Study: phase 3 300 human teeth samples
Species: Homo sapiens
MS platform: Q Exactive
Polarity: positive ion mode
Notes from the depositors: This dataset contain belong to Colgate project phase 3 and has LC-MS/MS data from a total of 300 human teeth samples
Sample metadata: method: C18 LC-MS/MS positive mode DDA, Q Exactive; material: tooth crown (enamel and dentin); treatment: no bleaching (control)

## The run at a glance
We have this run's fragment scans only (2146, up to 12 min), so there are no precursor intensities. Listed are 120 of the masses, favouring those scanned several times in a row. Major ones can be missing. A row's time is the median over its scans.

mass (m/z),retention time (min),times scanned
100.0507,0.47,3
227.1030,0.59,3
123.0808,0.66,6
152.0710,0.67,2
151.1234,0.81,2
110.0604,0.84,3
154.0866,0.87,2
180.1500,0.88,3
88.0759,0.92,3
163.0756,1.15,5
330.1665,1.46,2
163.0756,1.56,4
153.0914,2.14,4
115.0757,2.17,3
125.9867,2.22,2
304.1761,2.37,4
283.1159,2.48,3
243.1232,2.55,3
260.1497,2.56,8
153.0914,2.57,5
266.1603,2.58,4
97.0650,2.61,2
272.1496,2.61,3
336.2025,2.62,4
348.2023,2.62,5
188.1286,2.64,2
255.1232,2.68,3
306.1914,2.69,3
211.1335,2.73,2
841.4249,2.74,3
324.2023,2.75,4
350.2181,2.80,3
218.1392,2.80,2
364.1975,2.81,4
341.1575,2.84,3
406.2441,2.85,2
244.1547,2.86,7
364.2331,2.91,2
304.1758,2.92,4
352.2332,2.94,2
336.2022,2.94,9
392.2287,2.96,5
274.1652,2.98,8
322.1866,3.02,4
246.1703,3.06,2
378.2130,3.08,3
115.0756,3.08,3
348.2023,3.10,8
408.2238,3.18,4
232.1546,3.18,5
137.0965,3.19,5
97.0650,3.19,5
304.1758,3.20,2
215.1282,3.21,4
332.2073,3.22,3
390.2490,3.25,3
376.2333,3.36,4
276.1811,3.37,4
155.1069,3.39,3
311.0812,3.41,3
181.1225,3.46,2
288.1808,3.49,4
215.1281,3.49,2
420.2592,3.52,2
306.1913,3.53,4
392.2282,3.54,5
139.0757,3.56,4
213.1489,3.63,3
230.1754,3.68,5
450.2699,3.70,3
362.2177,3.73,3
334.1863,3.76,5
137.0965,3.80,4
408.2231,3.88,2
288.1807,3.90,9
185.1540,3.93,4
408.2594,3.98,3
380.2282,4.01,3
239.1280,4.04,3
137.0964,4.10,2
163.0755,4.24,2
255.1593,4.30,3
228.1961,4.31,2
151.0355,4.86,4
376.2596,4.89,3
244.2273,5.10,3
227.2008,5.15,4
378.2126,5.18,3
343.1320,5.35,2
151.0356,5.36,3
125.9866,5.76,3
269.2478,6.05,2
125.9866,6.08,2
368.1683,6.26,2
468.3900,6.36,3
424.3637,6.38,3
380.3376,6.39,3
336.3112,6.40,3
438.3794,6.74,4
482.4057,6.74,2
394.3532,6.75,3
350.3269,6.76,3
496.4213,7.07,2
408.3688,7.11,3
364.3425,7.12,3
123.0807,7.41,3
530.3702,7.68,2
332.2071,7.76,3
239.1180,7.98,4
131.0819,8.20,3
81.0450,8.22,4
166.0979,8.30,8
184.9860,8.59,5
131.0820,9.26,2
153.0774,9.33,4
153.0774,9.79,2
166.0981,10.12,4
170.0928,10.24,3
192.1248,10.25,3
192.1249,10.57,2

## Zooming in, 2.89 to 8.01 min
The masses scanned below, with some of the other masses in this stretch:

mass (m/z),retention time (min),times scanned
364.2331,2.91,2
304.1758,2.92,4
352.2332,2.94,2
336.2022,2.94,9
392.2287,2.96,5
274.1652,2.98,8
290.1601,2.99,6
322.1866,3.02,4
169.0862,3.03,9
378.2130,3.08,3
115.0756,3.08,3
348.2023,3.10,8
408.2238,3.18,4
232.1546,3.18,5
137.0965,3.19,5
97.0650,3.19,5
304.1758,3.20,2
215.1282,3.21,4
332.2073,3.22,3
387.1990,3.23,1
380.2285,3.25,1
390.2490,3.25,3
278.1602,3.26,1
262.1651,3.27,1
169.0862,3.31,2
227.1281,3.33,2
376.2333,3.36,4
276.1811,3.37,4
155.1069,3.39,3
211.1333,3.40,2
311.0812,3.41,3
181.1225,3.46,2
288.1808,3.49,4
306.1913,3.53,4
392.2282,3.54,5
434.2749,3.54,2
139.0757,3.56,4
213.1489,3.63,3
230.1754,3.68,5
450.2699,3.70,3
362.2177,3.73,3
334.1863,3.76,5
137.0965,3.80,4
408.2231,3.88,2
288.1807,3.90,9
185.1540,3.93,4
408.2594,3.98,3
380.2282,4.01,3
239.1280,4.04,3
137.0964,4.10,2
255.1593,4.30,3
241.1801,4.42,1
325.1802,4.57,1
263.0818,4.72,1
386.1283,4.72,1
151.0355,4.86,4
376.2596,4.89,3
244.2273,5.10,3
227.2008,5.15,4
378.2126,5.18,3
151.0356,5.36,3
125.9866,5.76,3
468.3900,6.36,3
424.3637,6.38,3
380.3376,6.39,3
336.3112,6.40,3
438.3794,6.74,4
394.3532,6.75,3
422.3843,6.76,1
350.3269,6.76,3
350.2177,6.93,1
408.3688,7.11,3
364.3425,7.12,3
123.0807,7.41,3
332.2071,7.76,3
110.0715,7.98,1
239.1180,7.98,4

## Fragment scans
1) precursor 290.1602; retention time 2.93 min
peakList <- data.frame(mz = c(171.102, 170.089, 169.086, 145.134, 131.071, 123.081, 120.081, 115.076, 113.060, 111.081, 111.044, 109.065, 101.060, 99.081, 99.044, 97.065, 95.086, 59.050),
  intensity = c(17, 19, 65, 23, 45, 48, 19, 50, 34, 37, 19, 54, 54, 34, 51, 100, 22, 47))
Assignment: C13H24NO6+; most likely C13H20O6 as [M+NH4]+. No structure assigned.
Assigned peaks:
  59.050 = C3H7O+
  95.086 = C7H11+ loss of C6H13NO6
  97.065 = C6H9O+ loss of C7H15NO5
  99.044 = C5H7O2+ loss of C8H17NO4
  99.081 = C6H11O+ loss of C7H13NO5
  101.060 = C5H9O2+ loss of C8H15NO4
  109.065 = C7H9O+ loss of C6H15NO5
  111.044 = C6H7O2+ loss of C7H17NO4
  111.081 = C7H11O+ loss of C6H13NO5
  113.060 = C6H9O2+ loss of C7H15NO4
  115.076 = C6H11O2+ loss of C7H13NO4
  131.071 = C6H11O3+ loss of C7H13NO3
  169.086 = C9H13O3+ loss of C4H11NO3
  171.102 = C9H15O3+ loss of C4H9NO3

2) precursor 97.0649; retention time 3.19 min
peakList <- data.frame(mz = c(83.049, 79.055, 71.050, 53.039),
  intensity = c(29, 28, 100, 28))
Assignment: The ion is C6H9O+.
Assigned peaks:
  53.039 = C4H5+ loss of C2H4O
  71.050 = C4H7O+ loss of C2H2
  79.055 = C6H7+ loss of H2O
  83.049 = C5H7O+ loss of CH2
Candidates for C6H10O2 [M+H-H2O]+, with the chance of each:
  Hexane-2,5-dione, CC(=O)CCC(C)=O (6%)
  2,3-hexanedione, CCCC(=O)C(C)=O (4%)
  something else (90%)

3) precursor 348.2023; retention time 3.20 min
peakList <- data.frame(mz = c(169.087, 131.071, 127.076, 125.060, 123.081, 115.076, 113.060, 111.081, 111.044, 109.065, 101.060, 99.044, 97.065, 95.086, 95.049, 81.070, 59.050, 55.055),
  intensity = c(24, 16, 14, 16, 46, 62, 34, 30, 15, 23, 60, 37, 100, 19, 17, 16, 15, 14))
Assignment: C16H30NO7+; most likely C16H26O7 as [M+NH4]+. No structure assigned.
Assigned peaks:
  55.055 = C4H7+
  59.050 = C3H7O+
  81.070 = C6H9+
  95.049 = C6H7O+
  95.086 = C7H11+
  97.065 = C6H9O+
  99.044 = C5H7O2+
  101.060 = C5H9O2+
  109.065 = C7H9O+
  111.044 = C6H7O2+
  111.081 = C7H11O+
  113.060 = C6H9O2+
  115.076 = C6H11O2+
  125.060 = C7H9O2+
  127.076 = C7H11O2+
  131.071 = C6H11O3+
  169.087 = C9H13O3+ loss of C7H17NO4

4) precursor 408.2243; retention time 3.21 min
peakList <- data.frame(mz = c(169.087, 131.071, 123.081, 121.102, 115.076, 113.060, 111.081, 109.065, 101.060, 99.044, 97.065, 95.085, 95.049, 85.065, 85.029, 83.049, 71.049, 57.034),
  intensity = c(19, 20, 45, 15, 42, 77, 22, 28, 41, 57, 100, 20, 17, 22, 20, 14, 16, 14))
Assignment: C18H34NO9+; most likely C18H30O9 as [M+NH4]+. No structure assigned.
Assigned peaks:
  57.034 = C3H5O+
  71.049 = C4H7O+
  83.049 = C5H7O+
  85.029 = C4H5O2+
  85.065 = C5H9O+
  95.049 = C6H7O+
  95.085 = C7H11+
  97.065 = C6H9O+
  99.044 = C5H7O2+
  101.060 = C5H9O2+
  109.065 = C7H9O+
  111.081 = C7H11O+
  113.060 = C6H9O2+
  115.076 = C6H11O2+
  121.102 = C9H13+
  131.071 = C6H11O3+
  169.087 = C9H13O3+

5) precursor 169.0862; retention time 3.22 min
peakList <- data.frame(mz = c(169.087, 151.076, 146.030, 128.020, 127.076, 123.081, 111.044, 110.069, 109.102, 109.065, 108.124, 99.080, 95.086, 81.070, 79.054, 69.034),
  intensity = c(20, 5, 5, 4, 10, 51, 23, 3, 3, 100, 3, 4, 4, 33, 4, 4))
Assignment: The ion is C9H13O3+.
Assigned peaks:
  69.034 = C4H5O+ loss of C5H8O2
  81.070 = C6H9+ loss of C3H4O3
  99.080 = C6H11O+ loss of C3H2O2
  109.065 = C7H9O+ loss of C2H4O2
  111.044 = C6H7O2+ loss of C3H6O
  127.076 = C7H11O2+ loss of C2H2O
  151.076 = C9H11O2+ loss of H2O
  169.087 = C9H13O3+ (precursor)

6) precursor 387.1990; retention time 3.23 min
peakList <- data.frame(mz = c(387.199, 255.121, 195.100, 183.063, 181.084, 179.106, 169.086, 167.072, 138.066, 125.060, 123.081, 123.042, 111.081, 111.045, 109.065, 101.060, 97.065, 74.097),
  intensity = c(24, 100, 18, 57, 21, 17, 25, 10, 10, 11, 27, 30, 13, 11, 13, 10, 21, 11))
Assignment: C17H32NaO8+; most likely C17H32O8 as [M+Na]+. No structure assigned.
Assigned peaks:
  97.065 = C6H9O+
  101.060 = C5H9O2+
  109.065 = C7H9O+
  111.045 = C6H7O2+
  111.081 = C7H11O+
  123.042 = C5H8NaO2+
  125.060 = C7H9O2+
  167.072 = C9H11O3+
  169.086 = C9H13O3+
  179.106 = C11H15O2+
  181.084 = C8H14NaO3+
  183.063 = C7H12NaO4+
  195.100 = C9H16NaO3+ loss of C8H16O5
  255.121 = C11H20NaO5+ loss of C6H12O3
  387.199 = C17H32NaO8+ (precursor)

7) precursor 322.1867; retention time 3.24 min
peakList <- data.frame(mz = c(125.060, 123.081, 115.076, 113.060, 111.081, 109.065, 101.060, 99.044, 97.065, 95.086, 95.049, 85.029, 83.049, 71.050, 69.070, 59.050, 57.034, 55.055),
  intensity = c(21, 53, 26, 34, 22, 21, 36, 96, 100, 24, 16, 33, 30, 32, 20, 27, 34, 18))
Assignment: C14H28NO7+; most likely C14H24O7 as [M+NH4]+. No structure assigned.
Assigned peaks:
  55.055 = C4H7+
  57.034 = C3H5O+
  59.050 = C3H7O+
  69.070 = C5H9+
  71.050 = C4H7O+
  83.049 = C5H7O+
  85.029 = C4H5O2+
  95.049 = C6H7O+
  95.086 = C7H11+
  97.065 = C6H9O+
  99.044 = C5H7O2+
  101.060 = C5H9O2+
  109.065 = C7H9O+
  111.081 = C7H11O+
  113.060 = C6H9O2+
  115.076 = C6H11O2+
  125.060 = C7H9O2+

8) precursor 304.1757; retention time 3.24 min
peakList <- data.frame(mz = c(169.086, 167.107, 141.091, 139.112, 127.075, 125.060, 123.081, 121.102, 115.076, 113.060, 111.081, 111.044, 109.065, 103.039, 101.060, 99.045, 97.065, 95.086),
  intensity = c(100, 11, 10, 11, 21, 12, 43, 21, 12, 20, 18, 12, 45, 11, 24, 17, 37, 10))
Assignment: C14H26NO6+; most likely C14H22O6 as [M+NH4]+. No structure assigned.
Assigned peaks:
  95.086 = C7H11+
  97.065 = C6H9O+
  99.045 = C5H7O2+
  101.060 = C5H9O2+
  103.039 = C4H7O3+
  109.065 = C7H9O+ loss of C7H17NO5
  111.044 = C6H7O2+ loss of C8H19NO4
  111.081 = C7H11O+ loss of C7H15NO5
  113.060 = C6H9O2+ loss of C8H17NO4
  115.076 = C6H11O2+ loss of C8H15NO4
  121.102 = C9H13+ loss of C5H13NO6
  125.060 = C7H9O2+ loss of C7H17NO4
  127.075 = C7H11O2+ loss of C7H15NO4
  139.112 = C9H15O+ loss of C5H11NO5
  141.091 = C8H13O2+ loss of C6H13NO4
  167.107 = C10H15O2+ loss of C4H11NO4
  169.086 = C9H13O3+ loss of C5H13NO3

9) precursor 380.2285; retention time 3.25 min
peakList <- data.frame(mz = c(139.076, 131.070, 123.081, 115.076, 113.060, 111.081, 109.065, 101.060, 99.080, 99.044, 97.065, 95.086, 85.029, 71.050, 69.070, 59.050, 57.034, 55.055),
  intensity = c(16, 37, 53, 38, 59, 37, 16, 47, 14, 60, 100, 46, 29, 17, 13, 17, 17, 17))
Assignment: C17H34NO8+; most likely C17H30O8 as [M+NH4]+. No structure assigned.
Assigned peaks:
  55.055 = C4H7+
  57.034 = C3H5O+
  59.050 = C3H7O+
  69.070 = C5H9+
  71.050 = C4H7O+
  85.029 = C4H5O2+
  95.086 = C7H11+
  97.065 = C6H9O+
  99.044 = C5H7O2+
  99.080 = C6H11O+
  101.060 = C5H9O2+
  109.065 = C7H9O+
  111.081 = C7H11O+
  113.060 = C6H9O2+
  115.076 = C6H11O2+
  131.070 = C6H11O3+
  139.076 = C8H11O2+

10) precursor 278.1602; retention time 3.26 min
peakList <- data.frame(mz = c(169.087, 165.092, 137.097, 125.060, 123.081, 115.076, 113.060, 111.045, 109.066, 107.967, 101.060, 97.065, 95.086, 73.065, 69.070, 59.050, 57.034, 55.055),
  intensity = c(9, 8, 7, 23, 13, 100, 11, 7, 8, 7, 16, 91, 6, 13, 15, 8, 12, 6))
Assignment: C12H24NO6+; most likely C12H20O6 as [M+NH4]+. No structure assigned.
Assigned peaks:
  55.055 = C4H7+
  57.034 = C3H5O+
  59.050 = C3H7O+
  69.070 = C5H9+
  73.065 = C4H9O+
  95.086 = C7H11+ loss of C5H13NO6
  97.065 = C6H9O+ loss of C6H15NO5
  101.060 = C5H9O2+ loss of C7H15NO4
  109.066 = C7H9O+
  111.045 = C6H7O2+
  113.060 = C6H9O2+ loss of C6H15NO4
  115.076 = C6H11O2+ loss of C6H13NO4
  125.060 = C7H9O2+
  137.097 = C9H13O+
  165.092 = C10H13O2+
  169.087 = C9H13O3+

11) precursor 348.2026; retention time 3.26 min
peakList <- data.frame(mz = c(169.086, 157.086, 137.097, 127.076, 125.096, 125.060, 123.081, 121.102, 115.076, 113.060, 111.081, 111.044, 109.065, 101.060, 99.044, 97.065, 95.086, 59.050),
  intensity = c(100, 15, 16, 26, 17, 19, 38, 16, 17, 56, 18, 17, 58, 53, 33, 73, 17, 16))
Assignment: C16H30NO7+; most likely C16H26O7 as [M+NH4]+. No structure assigned.
Assigned peaks:
  59.050 = C3H7O+
  95.086 = C7H11+
  97.065 = C6H9O+
  99.044 = C5H7O2+
  101.060 = C5H9O2+
  109.065 = C7H9O+
  111.044 = C6H7O2+
  111.081 = C7H11O+
  113.060 = C6H9O2+
  115.076 = C6H11O2+
  121.102 = C9H13+
  125.060 = C7H9O2+
  125.096 = C8H13O+
  127.076 = C7H11O2+
  137.097 = C9H13O+
  157.086 = C8H13O3+ loss of C8H17NO4
  169.086 = C9H13O3+ loss of C7H17NO4

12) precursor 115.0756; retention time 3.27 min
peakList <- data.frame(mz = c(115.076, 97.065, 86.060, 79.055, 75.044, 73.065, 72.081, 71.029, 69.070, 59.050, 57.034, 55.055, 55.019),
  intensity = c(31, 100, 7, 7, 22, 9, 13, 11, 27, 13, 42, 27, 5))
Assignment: The ion is C6H11O2+.
Assigned peaks:
  55.019 = C3H3O+ loss of C3H8O
  55.055 = C4H7+ loss of C2H4O2
  57.034 = C3H5O+ loss of C3H6O
  59.050 = C3H7O+ loss of C3H4O
  69.070 = C5H9+ loss of CH2O2
  73.065 = C4H9O+ loss of C2H2O
  75.044 = C3H7O2+ loss of C3H4
  79.055 = C6H7+ loss of 2 H2O
  97.065 = C6H9O+ loss of H2O
  115.076 = C6H11O2+ (precursor)

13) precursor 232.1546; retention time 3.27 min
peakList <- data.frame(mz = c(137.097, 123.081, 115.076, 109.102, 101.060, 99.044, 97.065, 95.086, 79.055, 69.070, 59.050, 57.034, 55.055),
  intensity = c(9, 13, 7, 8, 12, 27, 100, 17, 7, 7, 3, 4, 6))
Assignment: The ion is C11H22NO4+.
Assigned peaks:
  55.055 = C4H7+ loss of C7H15NO4
  69.070 = C5H9+ loss of C6H13NO4
  79.055 = C6H7+
  95.086 = C7H11+ loss of C4H11NO4
  97.065 = C6H9O+ loss of C5H13NO3
  99.044 = C5H7O2+ loss of C6H15NO2
  101.060 = C5H9O2+ loss of C6H13NO2
  109.102 = C8H13+ loss of C3H9NO4
  115.076 = C6H11O2+ loss of C5H11NO2
  137.097 = C9H13O+

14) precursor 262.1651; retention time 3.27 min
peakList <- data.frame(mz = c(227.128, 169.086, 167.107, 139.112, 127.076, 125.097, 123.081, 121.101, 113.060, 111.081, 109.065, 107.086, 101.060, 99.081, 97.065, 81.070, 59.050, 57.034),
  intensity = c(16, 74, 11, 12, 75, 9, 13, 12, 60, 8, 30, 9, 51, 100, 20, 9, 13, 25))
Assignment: C12H24NO5+; most likely C12H20O5 as [M+NH4]+. No structure assigned.
Assigned peaks:
  57.034 = C3H5O+
  59.050 = C3H7O+
  81.070 = C6H9+ loss of C6H15NO5
  97.065 = C6H9O+ loss of C6H15NO4
  99.081 = C6H11O+ loss of C6H13NO4
  101.060 = C5H9O2+ loss of C7H15NO3
  107.086 = C8H11+
  109.065 = C7H9O+
  111.081 = C7H11O+ loss of C5H13NO4
  113.060 = C6H9O2+ loss of C6H15NO3
  121.101 = C9H13+
  125.097 = C8H13O+ loss of C4H11NO4
  127.076 = C7H11O2+ loss of C5H13NO3
  139.112 = C9H15O+ loss of C3H9NO4
  167.107 = C10H15O2+
  169.086 = C9H13O3+
  227.128 = C12H19O4+ loss of H2O + NH3

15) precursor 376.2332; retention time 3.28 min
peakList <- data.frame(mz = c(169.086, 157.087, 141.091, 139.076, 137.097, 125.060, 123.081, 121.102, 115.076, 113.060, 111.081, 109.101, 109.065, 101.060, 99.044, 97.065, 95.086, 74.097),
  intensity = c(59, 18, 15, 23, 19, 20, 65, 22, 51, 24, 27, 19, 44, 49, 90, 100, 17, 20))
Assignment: The ion is C18H34NO7+.
Assigned peaks:
  95.086 = C7H11+
  97.065 = C6H9O+
  99.044 = C5H7O2+
  101.060 = C5H9O2+
  109.065 = C7H9O+
  109.101 = C8H13+
  111.081 = C7H11O+
  113.060 = C6H9O2+
  115.076 = C6H11O2+
  121.102 = C9H13+
  125.060 = C7H9O2+
  137.097 = C9H13O+
  139.076 = C8H11O2+
  141.091 = C8H13O2+
  157.087 = C8H13O3+
  169.086 = C9H13O3+

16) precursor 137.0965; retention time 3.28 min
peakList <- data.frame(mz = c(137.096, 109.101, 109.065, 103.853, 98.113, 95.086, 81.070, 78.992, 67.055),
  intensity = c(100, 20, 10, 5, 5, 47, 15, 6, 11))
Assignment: The ion is C9H13O+.
Assigned peaks:
  67.055 = C5H7+ loss of C4H6O
  81.070 = C6H9+ loss of C3H4O
  95.086 = C7H11+ loss of C2H2O
  109.065 = C7H9O+ loss of C2H4
  109.101 = C8H13+ loss of CO
  137.096 = C9H13O+ (precursor)
Candidates for C9H12O [M+H]+, with the chance of each:
  4-Ethyl-2-methylphenol, CCc1ccc(O)c(C)c1 (5%)
  2-Ethyl-6-methylphenol, CCc1cccc(C)c1O (4%)
  Cc1ccc(C(C)O)cc1 (4%)
  2-Ethyl-4-methylphenol, CCc1cc(C)ccc1O (3%)
  something else (84%)

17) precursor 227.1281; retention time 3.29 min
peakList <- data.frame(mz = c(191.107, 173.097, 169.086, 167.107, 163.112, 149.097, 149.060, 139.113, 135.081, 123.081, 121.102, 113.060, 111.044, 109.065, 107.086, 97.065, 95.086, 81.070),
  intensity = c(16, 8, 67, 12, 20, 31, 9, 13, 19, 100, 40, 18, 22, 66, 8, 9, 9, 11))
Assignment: The ion is C12H19O4+.
Assigned peaks:
  81.070 = C6H9+ loss of C6H10O4
  95.086 = C7H11+ loss of C5H8O4
  97.065 = C6H9O+ loss of C6H10O3
  107.086 = C8H11+ loss of C4H8O4
  109.065 = C7H9O+ loss of C5H10O3
  111.044 = C6H7O2+ loss of C6H12O2
  113.060 = C6H9O2+ loss of C6H10O2
  121.102 = C9H13+ loss of C3H6O4
  135.081 = C9H11O+ loss of C3H8O3
  139.113 = C9H15O+ loss of C3H4O3
  149.060 = C9H9O2+
  149.097 = C10H13O+ loss of C2H6O3
  163.112 = C11H15O+ loss of CH2O2 + H2O
  167.107 = C10H15O2+ loss of C2H4O2
  169.086 = C9H13O3+ loss of C3H6O
  173.097 = C12H13O+ loss of 3 H2O
  191.107 = C12H15O2+ loss of 2 H2O

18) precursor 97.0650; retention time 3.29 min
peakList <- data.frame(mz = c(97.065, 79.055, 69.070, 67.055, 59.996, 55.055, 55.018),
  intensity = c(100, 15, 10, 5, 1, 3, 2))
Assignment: The ion is C6H9O+.
Assigned peaks:
  55.018 = C3H3O+ loss of C3H6
  55.055 = C4H7+ loss of C2H2O
  67.055 = C5H7+ loss of CH2O
  69.070 = C5H9+ loss of CO
  79.055 = C6H7+ loss of H2O
  97.065 = C6H9O+ (precursor)

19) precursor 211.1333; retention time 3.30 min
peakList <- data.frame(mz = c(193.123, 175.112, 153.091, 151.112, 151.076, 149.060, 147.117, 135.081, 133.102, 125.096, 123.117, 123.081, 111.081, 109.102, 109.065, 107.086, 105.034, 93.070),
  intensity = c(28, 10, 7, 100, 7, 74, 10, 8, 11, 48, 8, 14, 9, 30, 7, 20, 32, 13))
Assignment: The ion is C12H19O3+.
Assigned peaks:
  93.070 = C7H9+ loss of C5H10O3
  105.034 = C7H5O+
  107.086 = C8H11+ loss of C4H8O3
  109.065 = C7H9O+ loss of C5H10O2
  109.102 = C8H13+ loss of C4H6O3
  111.081 = C7H11O+ loss of C5H8O2
  123.117 = C9H15+ loss of C3H4O3
  125.096 = C8H13O+ loss of C4H6O2
  133.102 = C10H13+ loss of C2H6O3
  135.081 = C9H11O+ loss of C3H8O2
  147.117 = C11H15+ loss of CH2O2 + H2O
  149.060 = C9H9O2+
  151.076 = C9H11O2+ loss of C3H8O
  151.112 = C10H15O+ loss of C2H4O2
  153.091 = C9H13O2+ loss of C3H6O
  175.112 = C12H15O+ loss of 2 H2O
  193.123 = C12H17O2+ loss of H2O

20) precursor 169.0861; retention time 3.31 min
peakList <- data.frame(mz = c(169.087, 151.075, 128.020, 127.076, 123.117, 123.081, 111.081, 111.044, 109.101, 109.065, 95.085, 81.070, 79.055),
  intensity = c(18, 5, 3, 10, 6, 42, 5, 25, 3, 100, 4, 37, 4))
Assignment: The ion is C9H13O3+.
Assigned peaks:
  81.070 = C6H9+ loss of C3H4O3
  109.065 = C7H9O+ loss of C2H4O2
  111.044 = C6H7O2+ loss of C3H6O
  111.081 = C7H11O+ loss of C2H2O2
  127.076 = C7H11O2+ loss of C2H2O
  151.075 = C9H11O2+ loss of H2O
  169.087 = C9H13O3+ (precursor)

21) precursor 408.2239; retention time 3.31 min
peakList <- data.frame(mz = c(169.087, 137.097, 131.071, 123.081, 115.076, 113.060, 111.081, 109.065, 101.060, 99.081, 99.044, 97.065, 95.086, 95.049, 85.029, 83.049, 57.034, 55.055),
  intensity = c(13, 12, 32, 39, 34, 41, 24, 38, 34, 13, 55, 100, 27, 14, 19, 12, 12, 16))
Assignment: C18H34NO9+; most likely C18H30O9 as [M+NH4]+. No structure assigned.
Assigned peaks:
  55.055 = C4H7+
  57.034 = C3H5O+
  83.049 = C5H7O+
  85.029 = C4H5O2+
  95.049 = C6H7O+
  95.086 = C7H11+
  97.065 = C6H9O+
  99.044 = C5H7O2+
  99.081 = C6H11O+
  101.060 = C5H9O2+
  109.065 = C7H9O+
  111.081 = C7H11O+
  113.060 = C6H9O2+
  115.076 = C6H11O2+
  131.071 = C6H11O3+
  137.097 = C9H13O+
  169.087 = C9H13O3+

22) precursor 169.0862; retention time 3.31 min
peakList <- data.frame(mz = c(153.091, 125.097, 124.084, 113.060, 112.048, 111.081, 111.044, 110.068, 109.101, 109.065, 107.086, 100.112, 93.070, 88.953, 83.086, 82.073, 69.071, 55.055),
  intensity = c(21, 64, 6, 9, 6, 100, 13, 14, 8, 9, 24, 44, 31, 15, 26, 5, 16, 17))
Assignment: The ion is C9H13O3+.
Assigned peaks:
  55.055 = C4H7+ loss of C5H6O3
  69.071 = C5H9+ loss of C4H4O3
  83.086 = C6H11+ loss of C3H2O3
  93.070 = C7H9+ loss of C2H4O3
  107.086 = C8H11+ loss of CH2O3
  109.065 = C7H9O+ loss of C2H4O2
  111.044 = C6H7O2+ loss of C3H6O
  111.081 = C7H11O+ loss of C2H2O2
  113.060 = C6H9O2+ loss of C3H4O
  125.097 = C8H13O+ loss of CO2

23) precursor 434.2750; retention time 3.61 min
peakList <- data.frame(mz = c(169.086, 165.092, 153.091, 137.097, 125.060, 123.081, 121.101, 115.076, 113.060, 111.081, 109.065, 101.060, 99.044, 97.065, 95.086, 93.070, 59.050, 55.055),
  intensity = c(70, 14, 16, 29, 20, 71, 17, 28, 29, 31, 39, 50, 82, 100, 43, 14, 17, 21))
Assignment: Best ion formula, uncertain: C21H40NO8+.
Assigned peaks:
  55.055 = C4H7+
  59.050 = C3H7O+
  93.070 = C7H9+
  95.086 = C7H11+
  97.065 = C6H9O+
  99.044 = C5H7O2+
  101.060 = C5H9O2+
  109.065 = C7H9O+
  111.081 = C7H11O+
  113.060 = C6H9O2+
  115.076 = C6H11O2+
  121.101 = C9H13+
  125.060 = C7H9O2+
  137.097 = C9H13O+
  153.091 = C9H13O2+
  165.092 = C10H13O2+
  169.086 = C9H13O3+

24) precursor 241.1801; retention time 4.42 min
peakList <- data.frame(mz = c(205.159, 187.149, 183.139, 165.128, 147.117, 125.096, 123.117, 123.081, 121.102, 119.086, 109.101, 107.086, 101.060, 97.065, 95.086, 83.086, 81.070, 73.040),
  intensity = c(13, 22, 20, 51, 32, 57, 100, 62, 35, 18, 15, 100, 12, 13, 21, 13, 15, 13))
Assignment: C14H25O3+; most likely C14H24O3 as [M+H]+. No structure assigned.
Assigned peaks:
  81.070 = C6H9+ loss of C8H16O3
  83.086 = C6H11+ loss of C8H14O3
  95.086 = C7H11+ loss of C7H14O3
  97.065 = C6H9O+ loss of C8H16O2
  101.060 = C5H9O2+ loss of C9H16O
  107.086 = C8H11+ loss of C6H14O3
  109.101 = C8H13+ loss of C6H12O3
  119.086 = C9H11+
  121.102 = C9H13+ loss of C5H12O3
  123.117 = C9H15+ loss of C5H10O3
  125.096 = C8H13O+ loss of C6H12O2
  147.117 = C11H15+
  165.128 = C11H17O+ loss of C3H8O2
  183.139 = C11H19O2+ loss of C3H6O
  187.149 = C14H19+ loss of 3 H2O
  205.159 = C14H21O+ loss of 2 H2O

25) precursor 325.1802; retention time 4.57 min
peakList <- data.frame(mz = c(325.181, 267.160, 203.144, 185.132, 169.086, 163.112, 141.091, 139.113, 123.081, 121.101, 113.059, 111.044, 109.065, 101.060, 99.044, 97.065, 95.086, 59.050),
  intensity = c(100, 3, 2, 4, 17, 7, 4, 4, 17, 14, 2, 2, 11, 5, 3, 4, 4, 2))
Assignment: The ion is C21H25O3+.
Assigned peaks:
  59.050 = C3H7O+
  95.086 = C7H11+
  97.065 = C6H9O+
  99.044 = C5H7O2+
  101.060 = C5H9O2+
  109.065 = C7H9O+
  111.044 = C6H7O2+
  113.059 = C6H9O2+
  121.101 = C9H13+
  139.113 = C9H15O+ loss of C12H10O2
  141.091 = C8H13O2+ loss of C13H12O
  163.112 = C11H15O+ loss of C10H10O2
  169.086 = C9H13O3+ loss of C12H12
  185.132 = C14H17+ loss of C7H8O3
  203.144 = C14H19O+ loss of C7H6O2
  325.181 = C21H25O3+ (precursor)

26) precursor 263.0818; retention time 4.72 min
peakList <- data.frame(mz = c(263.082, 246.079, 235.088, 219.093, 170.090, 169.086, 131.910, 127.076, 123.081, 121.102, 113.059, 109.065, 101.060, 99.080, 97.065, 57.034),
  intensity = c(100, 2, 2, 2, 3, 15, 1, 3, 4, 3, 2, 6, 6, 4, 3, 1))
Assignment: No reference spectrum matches. Ranked ion formulas (unconfirmed): C9H21KO4P+ 0.11. Precursor loses CO to 235.088, CO2 to 219.093. Fragments with one fitting formula: 121.102 C9H13+, 109.065 C7H9O+, 57.034 C3H5O+.

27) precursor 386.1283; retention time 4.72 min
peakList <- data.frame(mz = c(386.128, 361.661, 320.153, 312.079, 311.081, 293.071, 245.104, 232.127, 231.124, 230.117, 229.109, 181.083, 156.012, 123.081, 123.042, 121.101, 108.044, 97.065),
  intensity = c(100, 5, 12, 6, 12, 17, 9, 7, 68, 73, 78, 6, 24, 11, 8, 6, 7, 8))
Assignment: C18H20N5O3S+; most likely C18H19N5O3S as [M+H]+. No structure assigned. Likely class: Benzene and substituted derivatives.
Assigned peaks:
  97.065 = C6H9O+
  108.044 = C6H6NO+
  121.101 = C9H13+
  156.012 = C6H6NO2S+
  229.109 = C12H13N4O+ loss of C6H7NO2S
  230.117 = C12H14N4O+•
  231.124 = C12H15N4O+ loss of C6H5NO2S
  245.104 = C12H13N4O2+ loss of C6H7NOS
  293.071 = C12H13N4O3S+ loss of C6H7N
  320.153 = C18H18N5O+ loss of H2O2S
  386.128 = C18H20N5O3S+ (precursor)
Candidates for C18H19N5O3S [M+H]+, with the chance of each:
  Nc1ccc(S(=O)(=O)Nc2nc3ccccc3nc2N2CCOCC2)cc1 (11%)
  something else (89%)

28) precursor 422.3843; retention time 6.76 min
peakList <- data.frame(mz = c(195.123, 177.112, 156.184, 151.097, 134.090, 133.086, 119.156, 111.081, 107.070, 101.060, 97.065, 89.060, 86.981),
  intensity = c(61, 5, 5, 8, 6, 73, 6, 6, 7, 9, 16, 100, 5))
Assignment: C23H52NO5+; most likely C23H48O5 as [M+NH4]+. No structure assigned.
Assigned peaks:
  97.065 = C6H9O+
  101.060 = C5H9O2+
  107.070 = C4H11O3+
  111.081 = C7H11O+
  151.097 = C6H15O4+
  195.123 = C8H19O5+
Candidates for C23H48O5 [M+NH4]+, with the chance of each:
  2-[2-[2-(2-pentadecoxyethoxy)ethoxy]ethoxy]ethanol, CCCCCCCCCCCCCCCOCCOCCOCCOCCO (48%)
  something else (52%)

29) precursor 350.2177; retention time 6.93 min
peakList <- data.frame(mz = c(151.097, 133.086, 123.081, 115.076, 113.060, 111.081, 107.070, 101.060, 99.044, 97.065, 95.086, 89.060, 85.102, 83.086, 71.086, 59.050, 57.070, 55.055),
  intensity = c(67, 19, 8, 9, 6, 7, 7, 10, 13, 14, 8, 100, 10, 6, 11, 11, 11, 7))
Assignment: C16H32NO7+; most likely C16H28O7 as [M+NH4]+. No structure assigned.
Assigned peaks:
  55.055 = C4H7+
  57.070 = C4H9+
  59.050 = C3H7O+
  71.086 = C5H11+
  83.086 = C6H11+
  85.102 = C6H13+
  89.060 = C4H9O2+
  95.086 = C7H11+
  97.065 = C6H9O+
  99.044 = C5H7O2+
  101.060 = C5H9O2+
  107.070 = C4H11O3+
  111.081 = C7H11O+
  113.060 = C6H9O2+
  115.076 = C6H11O2+
  133.086 = C6H13O3+
  151.097 = C6H15O4+ loss of C10H17NO3

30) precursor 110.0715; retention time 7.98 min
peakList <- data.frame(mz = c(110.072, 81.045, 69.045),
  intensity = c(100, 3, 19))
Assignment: The ion is C5H8N3+. This scan alone may not settle the call.
Assigned peaks:
  69.045 = C3H5N2+ loss of C2H3N
  81.045 = C4H5N2+ loss of CH3N
  110.072 = C5H8N3+ (precursor)

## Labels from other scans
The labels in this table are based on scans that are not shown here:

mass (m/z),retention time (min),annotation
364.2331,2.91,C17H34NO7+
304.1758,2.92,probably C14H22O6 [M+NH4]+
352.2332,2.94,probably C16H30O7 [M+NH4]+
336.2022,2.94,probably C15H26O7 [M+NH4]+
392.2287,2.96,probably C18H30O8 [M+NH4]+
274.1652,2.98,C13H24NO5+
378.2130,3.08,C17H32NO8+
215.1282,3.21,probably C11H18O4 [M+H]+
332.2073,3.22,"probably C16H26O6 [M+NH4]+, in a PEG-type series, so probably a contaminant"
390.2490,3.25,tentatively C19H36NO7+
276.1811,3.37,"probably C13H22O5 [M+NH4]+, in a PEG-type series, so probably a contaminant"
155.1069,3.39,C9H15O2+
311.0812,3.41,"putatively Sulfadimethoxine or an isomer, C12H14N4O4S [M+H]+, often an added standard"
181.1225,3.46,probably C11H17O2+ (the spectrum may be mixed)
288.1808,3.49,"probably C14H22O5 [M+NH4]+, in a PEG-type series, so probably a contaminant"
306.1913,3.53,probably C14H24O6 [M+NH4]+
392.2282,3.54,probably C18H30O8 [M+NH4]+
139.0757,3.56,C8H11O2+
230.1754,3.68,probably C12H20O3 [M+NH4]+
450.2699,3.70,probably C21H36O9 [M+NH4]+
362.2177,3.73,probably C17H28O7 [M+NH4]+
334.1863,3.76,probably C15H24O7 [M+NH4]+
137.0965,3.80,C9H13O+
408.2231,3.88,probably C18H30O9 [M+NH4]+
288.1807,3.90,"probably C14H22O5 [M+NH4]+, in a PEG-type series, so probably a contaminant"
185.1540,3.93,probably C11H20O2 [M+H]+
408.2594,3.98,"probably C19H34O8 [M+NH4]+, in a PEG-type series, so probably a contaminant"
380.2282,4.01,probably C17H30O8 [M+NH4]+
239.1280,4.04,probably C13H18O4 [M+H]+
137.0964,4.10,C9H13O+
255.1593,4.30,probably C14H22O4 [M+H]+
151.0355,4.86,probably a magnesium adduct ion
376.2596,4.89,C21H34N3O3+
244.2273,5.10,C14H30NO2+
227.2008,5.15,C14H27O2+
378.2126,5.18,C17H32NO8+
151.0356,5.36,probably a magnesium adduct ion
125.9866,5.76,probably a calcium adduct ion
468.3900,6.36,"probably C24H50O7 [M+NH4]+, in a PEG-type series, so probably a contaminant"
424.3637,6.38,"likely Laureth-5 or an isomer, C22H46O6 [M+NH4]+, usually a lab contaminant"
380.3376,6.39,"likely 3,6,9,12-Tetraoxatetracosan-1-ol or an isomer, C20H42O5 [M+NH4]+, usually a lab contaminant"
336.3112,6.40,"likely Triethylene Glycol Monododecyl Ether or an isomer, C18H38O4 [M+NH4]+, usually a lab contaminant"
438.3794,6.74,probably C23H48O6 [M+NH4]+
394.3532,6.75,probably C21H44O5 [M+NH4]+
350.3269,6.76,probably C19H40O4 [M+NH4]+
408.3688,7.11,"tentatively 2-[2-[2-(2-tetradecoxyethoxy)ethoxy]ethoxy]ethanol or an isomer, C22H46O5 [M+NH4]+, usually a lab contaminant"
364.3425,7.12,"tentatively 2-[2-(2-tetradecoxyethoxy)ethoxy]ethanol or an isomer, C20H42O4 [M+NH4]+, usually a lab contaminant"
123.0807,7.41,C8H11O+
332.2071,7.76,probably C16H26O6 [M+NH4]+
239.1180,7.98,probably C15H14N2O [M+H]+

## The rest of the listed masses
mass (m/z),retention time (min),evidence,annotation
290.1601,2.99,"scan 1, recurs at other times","probably C13H20O6 [M+NH4]+ (perhaps background, or a peak's tail)"
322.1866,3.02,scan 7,probably C14H24O7 [M+NH4]+
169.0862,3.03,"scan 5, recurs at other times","C9H13O3+ (perhaps background, or a peak's tail)"
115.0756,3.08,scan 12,C6H11O2+
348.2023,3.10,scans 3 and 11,probably C16H26O7 [M+NH4]+
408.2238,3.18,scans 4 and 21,probably C18H30O9 [M+NH4]+
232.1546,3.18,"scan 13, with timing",probably [M+NH4]+ of the molecule that gives 215.1282 (C11H18O4)
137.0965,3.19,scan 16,C9H13O+
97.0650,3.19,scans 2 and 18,C6H9O+
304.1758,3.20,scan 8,probably C14H22O6 [M+NH4]+
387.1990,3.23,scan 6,probably C17H32O8 [M+Na]+
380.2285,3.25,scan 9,probably C17H30O8 [M+NH4]+
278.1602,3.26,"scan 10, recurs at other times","probably C12H20O6 [M+NH4]+ (perhaps background, or a peak's tail)"
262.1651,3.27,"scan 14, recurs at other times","probably C12H20O5 [M+NH4]+ (perhaps background, or a peak's tail)"
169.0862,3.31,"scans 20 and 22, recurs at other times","C9H13O3+ (perhaps background, or a peak's tail)"
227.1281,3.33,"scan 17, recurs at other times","C12H19O4+ (perhaps background, or a peak's tail)"
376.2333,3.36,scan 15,"C18H34NO7+, in a PEG-type series, so probably a contaminant"
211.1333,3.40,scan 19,C12H19O3+
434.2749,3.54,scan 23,tentatively C21H40NO8+
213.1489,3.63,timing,probably [M+H]+ of the molecule that gives 230.1754 (C12H20O3)
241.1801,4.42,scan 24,probably C14H24O3 [M+H]+
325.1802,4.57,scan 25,C21H25O3+
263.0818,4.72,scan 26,not assigned
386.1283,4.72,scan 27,probably C18H19N5O3S [M+H]+
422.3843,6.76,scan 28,probably C23H48O5 [M+NH4]+
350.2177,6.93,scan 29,probably C16H28O7 [M+NH4]+
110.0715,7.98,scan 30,probably C5H8N3+

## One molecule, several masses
- At 3.21 min, 2 masses probably come from one molecule, C11H18O4: 215.1282 [M+H]+ and 232.1546 [M+NH4]+.
- At 3.68 min, 2 masses probably come from one molecule, C12H20O3: 230.1754 [M+NH4]+ and 213.1489 [M+H]+.